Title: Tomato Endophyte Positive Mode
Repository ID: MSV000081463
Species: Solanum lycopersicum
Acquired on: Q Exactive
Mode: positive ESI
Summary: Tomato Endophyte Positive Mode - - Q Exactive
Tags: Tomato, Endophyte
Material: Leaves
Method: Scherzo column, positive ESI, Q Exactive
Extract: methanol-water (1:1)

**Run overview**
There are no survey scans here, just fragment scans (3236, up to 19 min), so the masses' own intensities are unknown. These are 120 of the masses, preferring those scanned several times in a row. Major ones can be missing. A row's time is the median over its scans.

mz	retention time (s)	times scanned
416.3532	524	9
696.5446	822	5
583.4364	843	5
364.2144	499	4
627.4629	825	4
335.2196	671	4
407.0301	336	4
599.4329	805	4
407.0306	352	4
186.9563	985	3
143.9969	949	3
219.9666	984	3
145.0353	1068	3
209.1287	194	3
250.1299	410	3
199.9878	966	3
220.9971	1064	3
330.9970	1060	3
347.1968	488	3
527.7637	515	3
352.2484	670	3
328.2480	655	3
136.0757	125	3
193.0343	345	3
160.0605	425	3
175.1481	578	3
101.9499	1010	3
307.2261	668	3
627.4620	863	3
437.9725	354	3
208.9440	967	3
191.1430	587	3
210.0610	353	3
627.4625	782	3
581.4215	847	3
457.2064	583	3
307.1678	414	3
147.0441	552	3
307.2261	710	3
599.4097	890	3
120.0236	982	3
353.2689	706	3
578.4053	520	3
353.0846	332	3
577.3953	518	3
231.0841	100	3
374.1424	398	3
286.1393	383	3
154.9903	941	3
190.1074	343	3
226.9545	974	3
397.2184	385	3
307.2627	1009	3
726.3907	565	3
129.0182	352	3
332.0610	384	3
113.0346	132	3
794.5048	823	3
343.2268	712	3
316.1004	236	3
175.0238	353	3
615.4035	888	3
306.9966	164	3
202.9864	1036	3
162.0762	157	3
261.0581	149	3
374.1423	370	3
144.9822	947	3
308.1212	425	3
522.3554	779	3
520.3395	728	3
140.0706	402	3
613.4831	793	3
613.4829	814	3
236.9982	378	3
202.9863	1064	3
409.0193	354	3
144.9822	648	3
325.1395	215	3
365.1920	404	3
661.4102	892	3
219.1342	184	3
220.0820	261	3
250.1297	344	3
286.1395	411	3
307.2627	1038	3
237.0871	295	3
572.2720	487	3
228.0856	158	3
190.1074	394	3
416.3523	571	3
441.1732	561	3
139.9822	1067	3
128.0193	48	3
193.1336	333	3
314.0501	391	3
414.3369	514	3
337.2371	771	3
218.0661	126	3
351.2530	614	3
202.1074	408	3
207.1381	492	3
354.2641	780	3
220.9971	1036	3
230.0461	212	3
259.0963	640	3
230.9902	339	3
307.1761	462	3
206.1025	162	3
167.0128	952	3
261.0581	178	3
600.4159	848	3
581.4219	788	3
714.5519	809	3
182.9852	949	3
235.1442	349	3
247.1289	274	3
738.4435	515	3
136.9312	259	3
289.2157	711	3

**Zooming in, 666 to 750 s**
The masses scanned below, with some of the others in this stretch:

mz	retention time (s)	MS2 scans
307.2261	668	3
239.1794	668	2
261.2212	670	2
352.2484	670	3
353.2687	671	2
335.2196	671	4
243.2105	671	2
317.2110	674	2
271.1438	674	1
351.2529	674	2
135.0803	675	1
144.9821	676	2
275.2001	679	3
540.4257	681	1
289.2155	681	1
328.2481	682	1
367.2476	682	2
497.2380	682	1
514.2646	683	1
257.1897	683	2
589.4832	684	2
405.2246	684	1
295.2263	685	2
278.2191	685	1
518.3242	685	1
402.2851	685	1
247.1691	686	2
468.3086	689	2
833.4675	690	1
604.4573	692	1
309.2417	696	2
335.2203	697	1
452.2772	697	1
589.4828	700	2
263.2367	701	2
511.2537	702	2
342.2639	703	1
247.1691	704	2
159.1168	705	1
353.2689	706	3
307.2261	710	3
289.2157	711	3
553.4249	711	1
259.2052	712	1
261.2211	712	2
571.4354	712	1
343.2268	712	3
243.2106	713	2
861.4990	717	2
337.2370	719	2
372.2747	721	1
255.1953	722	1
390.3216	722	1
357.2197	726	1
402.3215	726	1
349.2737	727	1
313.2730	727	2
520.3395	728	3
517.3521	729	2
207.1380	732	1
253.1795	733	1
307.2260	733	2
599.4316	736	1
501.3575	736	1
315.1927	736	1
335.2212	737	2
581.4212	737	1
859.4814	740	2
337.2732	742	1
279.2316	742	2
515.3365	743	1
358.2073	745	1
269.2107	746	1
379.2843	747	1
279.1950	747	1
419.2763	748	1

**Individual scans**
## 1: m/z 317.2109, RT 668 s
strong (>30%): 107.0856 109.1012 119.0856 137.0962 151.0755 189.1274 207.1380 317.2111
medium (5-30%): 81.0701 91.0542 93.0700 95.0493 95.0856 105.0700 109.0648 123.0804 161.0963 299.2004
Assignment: Ion C20H29O3+, likely [M+H]+ of C20H28O3; structure open.
Candidates for C20H28O3 [M+H]+, with the chance of each:
hydroxyretinoate, CC(C=CC1=C(C)C(O)CCC1(C)C)=CC=CC(C)=CC(=O)O, p=0.18
CC(C=CC1=C(C)C(=O)C(O)CC1(C)C)=CC=CC(C)=CCO, p=0.07
CC(C=CC=C(C)C=CC(=O)C1(C)CC(O)CC1(C)C)=CC=O, p=0.05
CC(C=CC=C(C)C=CC12OC1(C)CC(O)CC2(C)C)=CC=O (in silico), p=0.03
none of these, p=0.67
Peak formulas, by exact mass:
81.0701: C6H9+
91.0542: C7H7+
93.0700: C7H9+
95.0493: C6H7O+
95.0856: C7H11+
105.0700: C8H9+
107.0856: C8H11+
109.0648: C7H9O+
109.1012: C8H13+
119.0856: C9H11+
123.0804: C8H11O+
137.0962: C9H13O+
151.0755: C9H11O2+
161.0963: C11H13O+
189.1274: C13H17O+
207.1380: C13H19O2+
299.2004: C20H27O2+ loss of H2O
317.2111: precursor

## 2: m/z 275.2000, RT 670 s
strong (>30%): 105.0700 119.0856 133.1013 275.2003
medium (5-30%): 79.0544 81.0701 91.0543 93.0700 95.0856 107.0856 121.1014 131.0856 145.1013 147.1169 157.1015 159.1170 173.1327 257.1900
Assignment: Ion formula C18H27O2+; adduct and structure open. May be an in-source fragment.
Peak formulas, by exact mass:
79.0544: C6H7+
81.0701: C6H9+
91.0543: C7H7+
93.0700: C7H9+
95.0856: C7H11+
105.0700: C8H9+
107.0856: C8H11+
119.0856: C9H11+
121.1014: C9H13+
131.0856: C10H11+
133.1013: C10H13+
145.1013: C11H13+
147.1169: C11H15+
157.1015: C12H13+
159.1170: C12H15+
173.1327: C13H17+
257.1900: C18H25O+ loss of H2O
275.2003: precursor

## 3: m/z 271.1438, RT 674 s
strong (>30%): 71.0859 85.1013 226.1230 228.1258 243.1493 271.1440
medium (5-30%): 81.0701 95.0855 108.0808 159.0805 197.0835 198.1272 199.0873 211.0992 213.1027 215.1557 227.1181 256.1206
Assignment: Ion C16H19N2O2+, likely [M+H]+ of C16H18N2O2; structure open.
Peak formulas, by exact mass:
71.0859: C5H11+
81.0701: C6H9+
85.1013: C6H13+
95.0855: C7H11+
108.0808: C7H10N+
159.0805: C11H11O+
197.0835: C13H11NO+•
198.1272: C14H16N+ loss of C2H3NO2
199.0873: C12H11N2O+ loss of C4H8O
211.0992: C14H13NO+•
213.1027: C13H13N2O+ loss of C3H6O
226.1230: C15H16NO+ loss of CH3NO
227.1181: C14H15N2O+ loss of C2H4O
228.1258: C14H16N2O+•
243.1493: C15H19N2O+ loss of CO
256.1206: C15H16N2O2+•
271.1440: precursor

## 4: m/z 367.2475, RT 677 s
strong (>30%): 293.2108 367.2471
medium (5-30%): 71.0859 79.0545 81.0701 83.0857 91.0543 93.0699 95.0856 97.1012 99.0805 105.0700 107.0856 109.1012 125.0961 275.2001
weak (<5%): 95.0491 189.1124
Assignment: Ion formula C21H35O5+; adduct and structure open.
Peak formulas, by exact mass:
71.0859: C5H11+
79.0545: C6H7+
81.0701: C6H9+
83.0857: C6H11+
91.0543: C7H7+
93.0699: C7H9+
95.0491: C6H7O+
95.0856: C7H11+
97.1012: C7H13+
99.0805: C6H11O+
105.0700: C8H9+
107.0856: C8H11+
109.1012: C8H13+
125.0961: C8H13O+
189.1124: C9H17O4+
275.2001: C18H27O2+ loss of C3H8O3
293.2108: C18H29O3+ loss of C3H6O2
367.2471: precursor

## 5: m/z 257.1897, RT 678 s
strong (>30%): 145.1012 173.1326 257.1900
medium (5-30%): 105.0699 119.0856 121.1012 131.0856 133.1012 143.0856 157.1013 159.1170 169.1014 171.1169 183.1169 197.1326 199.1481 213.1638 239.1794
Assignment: Ion formula C18H25O+; adduct and structure open. Class: Prenol lipids.
Peak formulas, by exact mass:
105.0699: C8H9+
119.0856: C9H11+
121.1012: C9H13+
131.0856: C10H11+
133.1012: C10H13+
143.0856: C11H11+
145.1012: C11H13+
157.1013: C12H13+
159.1170: C12H15+ loss of C6H10O
169.1014: C13H13+ loss of C5H12O
171.1169: C13H15+ loss of C5H10O
173.1326: C13H17+ loss of C5H8O
183.1169: C14H15+ loss of C4H10O
197.1326: C15H17+ loss of C3H8O
199.1481: C15H19+ loss of C3H6O
213.1638: C16H21+ loss of C2H4O
239.1794: C18H23+ loss of H2O
257.1900: precursor

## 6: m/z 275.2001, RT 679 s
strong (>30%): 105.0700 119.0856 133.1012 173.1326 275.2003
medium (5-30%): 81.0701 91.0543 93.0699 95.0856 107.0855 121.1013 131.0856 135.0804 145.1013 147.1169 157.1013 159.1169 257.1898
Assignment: Ion formula C18H27O2+; adduct and structure open.
Peak formulas, by exact mass:
81.0701: C6H9+
91.0543: C7H7+
93.0699: C7H9+
95.0856: C7H11+
105.0700: C8H9+
107.0855: C8H11+
119.0856: C9H11+
121.1013: C9H13+
131.0856: C10H11+
133.1012: C10H13+
135.0804: C9H11O+
145.1013: C11H13+
147.1169: C11H15+
157.1013: C12H13+
159.1169: C12H15+
173.1326: C13H17+
257.1898: C18H25O+ loss of H2O
275.2003: precursor

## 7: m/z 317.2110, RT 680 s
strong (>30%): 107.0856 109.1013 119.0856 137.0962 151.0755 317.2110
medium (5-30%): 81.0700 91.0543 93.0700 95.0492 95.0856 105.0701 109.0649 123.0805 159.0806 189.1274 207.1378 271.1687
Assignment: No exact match. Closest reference: FA 18:4+1O, CCC=CCC1C(=O)C=CC1CCCCCCCC(=O)O ([M+H-H2O]+ 275.2006), shifted by +42.0106 (+C2H2O). (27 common, 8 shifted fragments) Ion formula C20H29O3+. The link is tentative.
Peak formulas, by exact mass:
81.0700: C6H9+
91.0543: C7H7+
93.0700: C7H9+
95.0492: C6H7O+
95.0856: C7H11+
105.0701: C8H9+
107.0856: C8H11+
109.0649: C7H9O+
109.1013: C8H13+
119.0856: C9H11+
123.0805: C8H11O+
137.0962: C9H13O+
151.0755: C9H11O2+
159.0806: C11H11O+
189.1274: C13H17O+
207.1378: C13H19O2+
317.2110: precursor

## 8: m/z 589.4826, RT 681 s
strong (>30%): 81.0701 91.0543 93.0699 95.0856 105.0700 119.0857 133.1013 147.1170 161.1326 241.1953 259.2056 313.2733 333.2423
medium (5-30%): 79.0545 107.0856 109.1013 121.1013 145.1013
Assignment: Ion C37H65O5+, likely [M+H]+ of C37H64O5; structure open.
Peak formulas, by exact mass:
79.0545: C6H7+
81.0701: C6H9+
91.0543: C7H7+
93.0699: C7H9+
95.0856: C7H11+
105.0700: C8H9+
107.0856: C8H11+
109.1013: C8H13+
119.0857: C9H11+
121.1013: C9H13+
133.1013: C10H13+
145.1013: C11H13+
147.1170: C11H15+
161.1326: C12H17+
241.1953: C18H25+
259.2056: C18H27O+
313.2733: C19H37O3+
333.2423: C21H33O3+

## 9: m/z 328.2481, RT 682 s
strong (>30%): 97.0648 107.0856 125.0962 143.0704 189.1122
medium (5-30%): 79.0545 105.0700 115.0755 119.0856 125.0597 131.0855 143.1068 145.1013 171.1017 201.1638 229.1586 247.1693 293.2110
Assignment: Ion C18H34NO4+, likely [M+NH4]+ of C18H30O4; structure open.
Peak formulas, by exact mass:
79.0545: C6H7+
97.0648: C6H9O+
105.0700: C8H9+
107.0856: C8H11+
115.0755: C6H11O2+
119.0856: C9H11+
125.0597: C7H9O2+
125.0962: C8H13O+
131.0855: C10H11+
143.0704: C7H11O3+
143.1068: C8H15O2+
145.1013: C11H13+
171.1017: C9H15O3+
189.1122: C9H17O4+
201.1638: C15H21+
229.1586: C16H21O+
247.1693: C16H23O2+
293.2110: C18H29O3+ loss of H2O + NH3

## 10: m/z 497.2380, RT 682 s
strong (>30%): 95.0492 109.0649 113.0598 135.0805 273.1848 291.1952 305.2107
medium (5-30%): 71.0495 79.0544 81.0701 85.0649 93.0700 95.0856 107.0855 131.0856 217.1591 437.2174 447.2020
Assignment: Ion formula C25H37O10+; adduct and structure open.
Peak formulas, by exact mass:
71.0495: C4H7O+
79.0544: C6H7+
81.0701: C6H9+
85.0649: C5H9O+
93.0700: C7H9+
95.0492: C6H7O+
95.0856: C7H11+
107.0855: C8H11+
109.0649: C7H9O+
113.0598: C6H9O2+
131.0856: C10H11+
135.0805: C9H11O+
217.1591: C15H21O+
273.1848: C18H25O2+
291.1952: C18H27O3+
305.2107: C19H29O3+
437.2174: C23H33O8+ loss of C2H4O2
447.2020: C24H31O8+

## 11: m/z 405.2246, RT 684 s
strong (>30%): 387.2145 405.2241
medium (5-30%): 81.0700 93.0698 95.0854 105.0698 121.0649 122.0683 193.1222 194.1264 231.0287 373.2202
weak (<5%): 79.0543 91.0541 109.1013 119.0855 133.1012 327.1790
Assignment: Best ion formula, uncertain: C21H34NaO6+.
Peak formulas, by exact mass:
79.0543: C6H7+
81.0700: C6H9+
91.0541: C7H7+
93.0698: C7H9+
95.0854: C7H11+
105.0698: C8H9+
109.1013: C8H13+
119.0855: C9H11+
121.0649: C8H9O+
133.1012: C10H13+
193.1222: C12H17O2+
327.1790: C15H28NaO6+ loss of C6H6
387.2145: C21H32NaO5+ loss of H2O
405.2241: precursor

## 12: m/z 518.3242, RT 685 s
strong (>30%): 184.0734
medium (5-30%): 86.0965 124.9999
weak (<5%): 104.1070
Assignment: Ion C26H49NO7P+, likely [M+H]+ of C26H48NO7P; structure open.
Peak formulas, by exact mass:
86.0965: C5H12N+
124.9999: C2H6O4P+
184.0734: C5H15NO4P+

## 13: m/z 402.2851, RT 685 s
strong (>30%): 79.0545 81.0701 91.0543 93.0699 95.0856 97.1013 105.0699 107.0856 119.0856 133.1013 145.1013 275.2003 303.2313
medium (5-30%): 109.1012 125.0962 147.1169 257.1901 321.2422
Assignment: A weak lead: MG 18:3;O2, C21H36O6, [M+NH4]+.
Peak formulas, by exact mass:
79.0545: C6H7+
81.0701: C6H9+
91.0543: C7H7+
93.0699: C7H9+
95.0856: C7H11+
97.1013: C7H13+
105.0699: C8H9+
107.0856: C8H11+
109.1012: C8H13+
119.0856: C9H11+
125.0962: C8H13O+
133.1013: C10H13+
145.1013: C11H13+
147.1169: C11H15+
257.1901: C18H25O+
275.2003: C18H27O2+
303.2313: C20H31O2+
321.2422: C20H33O3+

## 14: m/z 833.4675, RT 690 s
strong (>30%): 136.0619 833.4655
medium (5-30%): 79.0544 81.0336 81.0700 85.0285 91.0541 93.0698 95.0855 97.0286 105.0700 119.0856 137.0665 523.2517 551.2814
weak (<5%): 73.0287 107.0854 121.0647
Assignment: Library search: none. No confident formula. Low-mass fragments fit 136.0619 C5H6N5+, 119.0856 C9H11+, 105.0700 C8H9+, 97.0286 C5H5O2+, 95.0855 C7H11+, 93.0698 C7H9+, 91.0541 C7H7+, 85.0285 C4H5O2+, 81.0700 C6H9+, 81.0336 C5H5O+, 79.0544 C6H7+.

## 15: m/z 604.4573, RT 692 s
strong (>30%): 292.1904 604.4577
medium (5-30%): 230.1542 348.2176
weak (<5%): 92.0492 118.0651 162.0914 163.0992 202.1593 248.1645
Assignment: Best ion formula, uncertain: C36H62NO6+.
Peak formulas, by exact mass:
118.0651: C8H8N+
162.0914: C10H12NO+
230.1542: C15H20NO+
292.1904: C17H26NO3+
348.2176: C20H30NO4+
604.4577: precursor

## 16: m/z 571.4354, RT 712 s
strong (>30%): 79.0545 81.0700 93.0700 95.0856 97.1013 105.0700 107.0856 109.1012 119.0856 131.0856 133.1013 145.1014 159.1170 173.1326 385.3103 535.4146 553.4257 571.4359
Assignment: Ion formula C36H59O5+; adduct and structure open.
Peak formulas, by exact mass:
79.0545: C6H7+
81.0700: C6H9+
93.0700: C7H9+
95.0856: C7H11+
97.1013: C7H13+
105.0700: C8H9+
107.0856: C8H11+
109.1012: C8H13+
119.0856: C9H11+
131.0856: C10H11+
133.1013: C10H13+
145.1014: C11H13+
159.1170: C12H15+
173.1326: C13H17+
385.3103: C26H41O2+
535.4146: C36H55O3+ loss of 2 H2O
553.4257: C36H57O4+ loss of H2O
571.4359: precursor

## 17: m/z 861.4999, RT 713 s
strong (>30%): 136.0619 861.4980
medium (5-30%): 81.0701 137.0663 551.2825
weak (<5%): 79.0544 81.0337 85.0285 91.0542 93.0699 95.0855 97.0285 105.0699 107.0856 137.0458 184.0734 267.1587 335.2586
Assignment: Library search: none. No confident formula. Low-mass fragments fit 136.0619 C5H6N5+, 81.0701 C6H9+.

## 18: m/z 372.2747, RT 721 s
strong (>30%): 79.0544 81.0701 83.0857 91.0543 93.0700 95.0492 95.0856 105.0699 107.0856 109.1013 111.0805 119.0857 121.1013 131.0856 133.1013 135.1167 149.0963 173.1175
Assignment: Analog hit: MG 18:3 | [M+NH4]+ | delta +1.9793 | +O -CH2. (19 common, 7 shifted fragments) Ion C20H38NO5+, neutral C20H34O5. The formula is firmer than the structure.
Peak formulas, by exact mass:
79.0544: C6H7+
81.0701: C6H9+
83.0857: C6H11+
91.0543: C7H7+
93.0700: C7H9+
95.0492: C6H7O+
95.0856: C7H11+
105.0699: C8H9+
107.0856: C8H11+
109.1013: C8H13+
111.0805: C7H11O+
119.0857: C9H11+
121.1013: C9H13+
131.0856: C10H11+
133.1013: C10H13+
135.1167: C10H15+
149.0963: C10H13O+

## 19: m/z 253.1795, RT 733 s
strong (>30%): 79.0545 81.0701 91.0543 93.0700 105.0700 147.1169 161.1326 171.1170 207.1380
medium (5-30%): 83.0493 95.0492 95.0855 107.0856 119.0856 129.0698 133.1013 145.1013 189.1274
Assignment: Ion formula C15H25O3+; adduct and structure open.
Peak formulas, by exact mass:
79.0545: C6H7+
81.0701: C6H9+
83.0493: C5H7O+
91.0543: C7H7+
93.0700: C7H9+
95.0492: C6H7O+
95.0855: C7H11+
105.0700: C8H9+
107.0856: C8H11+
119.0856: C9H11+
129.0698: C10H9+
133.1013: C10H13+
147.1169: C11H15+
161.1326: C12H17+ loss of C3H8O3
171.1170: C13H15+
189.1274: C13H17O+
207.1380: C13H19O2+ loss of C2H6O

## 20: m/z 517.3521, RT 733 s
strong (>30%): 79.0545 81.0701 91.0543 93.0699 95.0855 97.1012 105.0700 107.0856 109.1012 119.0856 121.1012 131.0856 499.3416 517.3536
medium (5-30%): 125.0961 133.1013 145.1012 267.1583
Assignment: Ion formula C31H49O6+; adduct and structure open.
Peak formulas, by exact mass:
79.0545: C6H7+
81.0701: C6H9+
91.0543: C7H7+
93.0699: C7H9+
95.0855: C7H11+
97.1012: C7H13+
105.0700: C8H9+
107.0856: C8H11+
109.1012: C8H13+
119.0856: C9H11+
121.1012: C9H13+
125.0961: C8H13O+
131.0856: C10H11+
133.1013: C10H13+
145.1012: C11H13+
267.1583: C15H23O4+
499.3416: C31H47O5+ loss of H2O
517.3536: precursor

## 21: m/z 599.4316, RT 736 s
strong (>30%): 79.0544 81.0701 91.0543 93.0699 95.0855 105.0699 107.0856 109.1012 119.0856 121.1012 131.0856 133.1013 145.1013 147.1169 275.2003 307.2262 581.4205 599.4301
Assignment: Level 4: C37H59O6+.
Peak formulas, by exact mass:
79.0544: C6H7+
81.0701: C6H9+
91.0543: C7H7+
93.0699: C7H9+
95.0855: C7H11+
105.0699: C8H9+
107.0856: C8H11+
109.1012: C8H13+
119.0856: C9H11+
121.1012: C9H13+
131.0856: C10H11+
133.1013: C10H13+
145.1013: C11H13+
147.1169: C11H15+
275.2003: C18H27O2+
307.2262: C19H31O3+
581.4205: C37H57O5+ loss of H2O
599.4301: precursor

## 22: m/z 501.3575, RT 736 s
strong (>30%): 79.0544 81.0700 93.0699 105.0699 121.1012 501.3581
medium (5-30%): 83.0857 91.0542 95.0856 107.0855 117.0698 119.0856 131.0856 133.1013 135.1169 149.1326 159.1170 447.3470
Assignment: Ion formula C31H49O5+; adduct and structure open.
Peak formulas, by exact mass:
79.0544: C6H7+
81.0700: C6H9+
83.0857: C6H11+
91.0542: C7H7+
93.0699: C7H9+
95.0856: C7H11+
105.0699: C8H9+
107.0855: C8H11+
117.0698: C9H9+
119.0856: C9H11+
121.1012: C9H13+
131.0856: C10H11+
133.1013: C10H13+
135.1169: C10H15+
149.1326: C11H17+
159.1170: C12H15+
447.3470: C28H47O4+ loss of C3H2O
501.3581: precursor

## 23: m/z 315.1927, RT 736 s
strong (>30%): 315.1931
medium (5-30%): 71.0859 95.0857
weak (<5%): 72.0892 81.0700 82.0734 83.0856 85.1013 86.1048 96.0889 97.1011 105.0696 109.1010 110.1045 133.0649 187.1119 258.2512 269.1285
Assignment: Ion formula C18H28NaO3+; adduct and structure open. Another ion of the same compound would help confirm this.
Peak formulas, by exact mass:
71.0859: C5H11+
81.0700: C6H9+
83.0856: C6H11+
85.1013: C6H13+
95.0857: C7H11+
97.1011: C7H13+
105.0696: C8H9+
109.1010: C8H13+
133.0649: C9H9O+
187.1119: C13H15O+
315.1931: precursor

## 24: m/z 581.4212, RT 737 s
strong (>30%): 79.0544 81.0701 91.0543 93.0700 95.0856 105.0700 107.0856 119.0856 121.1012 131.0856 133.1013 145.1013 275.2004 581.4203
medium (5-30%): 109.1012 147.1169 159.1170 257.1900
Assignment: Precursor ion composition C37H57O5+; no structure assigned.
Peak formulas, by exact mass:
79.0544: C6H7+
81.0701: C6H9+
91.0543: C7H7+
93.0700: C7H9+
95.0856: C7H11+
105.0700: C8H9+
107.0856: C8H11+
109.1012: C8H13+
119.0856: C9H11+
121.1012: C9H13+
131.0856: C10H11+
133.1013: C10H13+
145.1013: C11H13+
147.1169: C11H15+
159.1170: C12H15+
257.1900: C18H25O+
275.2004: C18H27O2+
581.4203: precursor

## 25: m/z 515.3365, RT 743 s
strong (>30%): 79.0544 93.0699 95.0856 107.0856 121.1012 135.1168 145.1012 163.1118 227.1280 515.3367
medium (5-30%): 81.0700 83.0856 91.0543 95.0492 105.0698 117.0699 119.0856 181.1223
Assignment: Ion formula C31H47O6+; adduct and structure open.
Peak formulas, by exact mass:
79.0544: C6H7+
81.0700: C6H9+
83.0856: C6H11+
91.0543: C7H7+
93.0699: C7H9+
95.0492: C6H7O+
95.0856: C7H11+
105.0698: C8H9+
107.0856: C8H11+
117.0699: C9H9+
119.0856: C9H11+
121.1012: C9H13+
135.1168: C10H15+
145.1012: C11H13+
163.1118: C11H15O+
181.1223: C11H17O2+
227.1280: C12H19O4+
515.3367: precursor

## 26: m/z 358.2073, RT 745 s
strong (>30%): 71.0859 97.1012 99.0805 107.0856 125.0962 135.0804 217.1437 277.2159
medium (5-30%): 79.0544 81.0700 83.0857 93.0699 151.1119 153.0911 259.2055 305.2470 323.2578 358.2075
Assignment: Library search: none. No confident formula. Low-mass fragments fit 151.1119 C10H15O+, 135.0804 C9H11O+, 125.0962 C8H13O+, 107.0856 C8H11+, 99.0805 C6H11O+, 97.1012 C7H13+, 93.0699 C7H9+, 83.0857 C6H11+, 81.0700 C6H9+, 79.0544 C6H7+, 71.0859 C5H11+.

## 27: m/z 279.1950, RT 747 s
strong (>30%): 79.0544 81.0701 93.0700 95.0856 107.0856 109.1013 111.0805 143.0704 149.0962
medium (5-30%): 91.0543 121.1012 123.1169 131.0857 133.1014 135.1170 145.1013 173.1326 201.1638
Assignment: Ion formula C17H27O3+; adduct and structure open.
Peak formulas, by exact mass:
79.0544: C6H7+
81.0701: C6H9+
91.0543: C7H7+
93.0700: C7H9+
95.0856: C7H11+
107.0856: C8H11+
109.1013: C8H13+
111.0805: C7H11O+
121.1012: C9H13+
123.1169: C9H15+
131.0857: C10H11+
133.1014: C10H13+
135.1170: C10H15+
143.0704: C7H11O3+
145.1013: C11H13+
149.0962: C10H13O+
173.1326: C13H17+
201.1638: C15H21+ loss of C2H6O3

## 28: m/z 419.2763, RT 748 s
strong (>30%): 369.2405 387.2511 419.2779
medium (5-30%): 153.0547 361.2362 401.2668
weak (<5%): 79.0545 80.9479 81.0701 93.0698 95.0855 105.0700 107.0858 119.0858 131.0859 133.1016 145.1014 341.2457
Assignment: Ion C23H40NaO5+, likely [M+Na]+ of C23H40O5; structure open. Class: Fatty Acyls.
Peak formulas, by exact mass:
153.0547: C8H9O3+
387.2511: C22H36NaO4+ loss of CH4O
401.2668: C23H38NaO4+ loss of H2O
419.2779: precursor

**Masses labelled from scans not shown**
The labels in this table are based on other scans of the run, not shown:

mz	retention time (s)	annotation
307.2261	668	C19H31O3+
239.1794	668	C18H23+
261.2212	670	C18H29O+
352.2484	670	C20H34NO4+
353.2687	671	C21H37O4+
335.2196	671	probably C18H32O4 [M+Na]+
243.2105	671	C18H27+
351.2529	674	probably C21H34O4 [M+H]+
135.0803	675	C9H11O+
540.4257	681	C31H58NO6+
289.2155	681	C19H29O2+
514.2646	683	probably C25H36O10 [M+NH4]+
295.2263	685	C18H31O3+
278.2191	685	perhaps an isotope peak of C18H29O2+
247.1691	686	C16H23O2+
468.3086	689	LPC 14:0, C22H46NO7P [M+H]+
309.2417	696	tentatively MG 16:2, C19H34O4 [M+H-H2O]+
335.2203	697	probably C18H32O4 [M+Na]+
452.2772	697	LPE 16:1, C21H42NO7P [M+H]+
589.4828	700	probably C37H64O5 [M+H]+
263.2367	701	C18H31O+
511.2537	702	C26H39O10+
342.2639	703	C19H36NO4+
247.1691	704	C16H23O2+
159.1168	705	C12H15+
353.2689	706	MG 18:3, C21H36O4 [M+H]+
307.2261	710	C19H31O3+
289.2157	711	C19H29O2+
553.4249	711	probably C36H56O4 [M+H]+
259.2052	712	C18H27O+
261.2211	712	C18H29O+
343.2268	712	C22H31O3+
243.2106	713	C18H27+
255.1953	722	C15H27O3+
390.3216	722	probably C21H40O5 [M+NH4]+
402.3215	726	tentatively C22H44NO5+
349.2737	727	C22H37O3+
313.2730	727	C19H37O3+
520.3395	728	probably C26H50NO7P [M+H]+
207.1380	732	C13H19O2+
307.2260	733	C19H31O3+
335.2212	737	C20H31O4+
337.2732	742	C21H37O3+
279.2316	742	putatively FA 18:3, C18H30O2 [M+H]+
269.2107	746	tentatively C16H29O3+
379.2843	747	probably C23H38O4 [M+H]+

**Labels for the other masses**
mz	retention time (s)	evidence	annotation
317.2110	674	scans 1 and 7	probably C20H28O3 [M+H]+
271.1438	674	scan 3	probably C16H18N2O2 [M+H]+
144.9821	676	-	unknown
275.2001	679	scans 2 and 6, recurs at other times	C18H27O2+ (perhaps background, or a peak's tail)
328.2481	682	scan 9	probably C18H30O4 [M+NH4]+
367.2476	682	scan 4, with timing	probably [M+H-H2O]+ of the molecule that gives 402.2851 (tentatively MG 18:3;O2)
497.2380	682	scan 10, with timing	probably [M+H]+ of the molecule that gives 514.2646 (C25H36O10)
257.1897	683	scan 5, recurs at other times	C18H25O+ (perhaps background, or a peak's tail)
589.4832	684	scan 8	probably C37H64O5 [M+H]+
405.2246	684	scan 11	tentatively C21H34NaO6+
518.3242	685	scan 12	probably C26H48NO7P [M+H]+
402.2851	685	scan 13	tentatively MG 18:3;O2, C21H36O6 [M+NH4]+
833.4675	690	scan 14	unknown
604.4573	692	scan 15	tentatively C36H62NO6+
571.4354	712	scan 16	C36H59O5+
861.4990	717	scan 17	unknown
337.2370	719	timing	probably [M+H-H2O]+ of the molecule that gives 372.2747 (C20H34O5)
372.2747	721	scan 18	probably C20H34O5 [M+NH4]+
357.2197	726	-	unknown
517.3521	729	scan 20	C31H49O6+
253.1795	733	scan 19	C15H25O3+
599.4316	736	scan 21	C37H59O6+
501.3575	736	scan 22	C31H49O5+
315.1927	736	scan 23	probably C18H28NaO3+
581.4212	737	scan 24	C37H57O5+
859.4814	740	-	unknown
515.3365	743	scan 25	C31H47O6+
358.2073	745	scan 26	unknown
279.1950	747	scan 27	C17H27O3+
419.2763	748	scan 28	probably C23H40O5 [M+Na]+

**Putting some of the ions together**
- At 683 s, 2 masses probably come from one molecule, C25H36O10: 514.2646 [M+NH4]+ and 497.2380 [M+H]+.
- At 685 s, 2 masses probably come from one molecule, tentatively MG 18:3;O2 (C21H36O6): 402.2851 [M+NH4]+ and 367.2476 [M+H-H2O]+.
- At 721 s, 2 masses probably come from one molecule, C20H34O5: 372.2747 [M+NH4]+ and 337.2370 [M+H-H2O]+.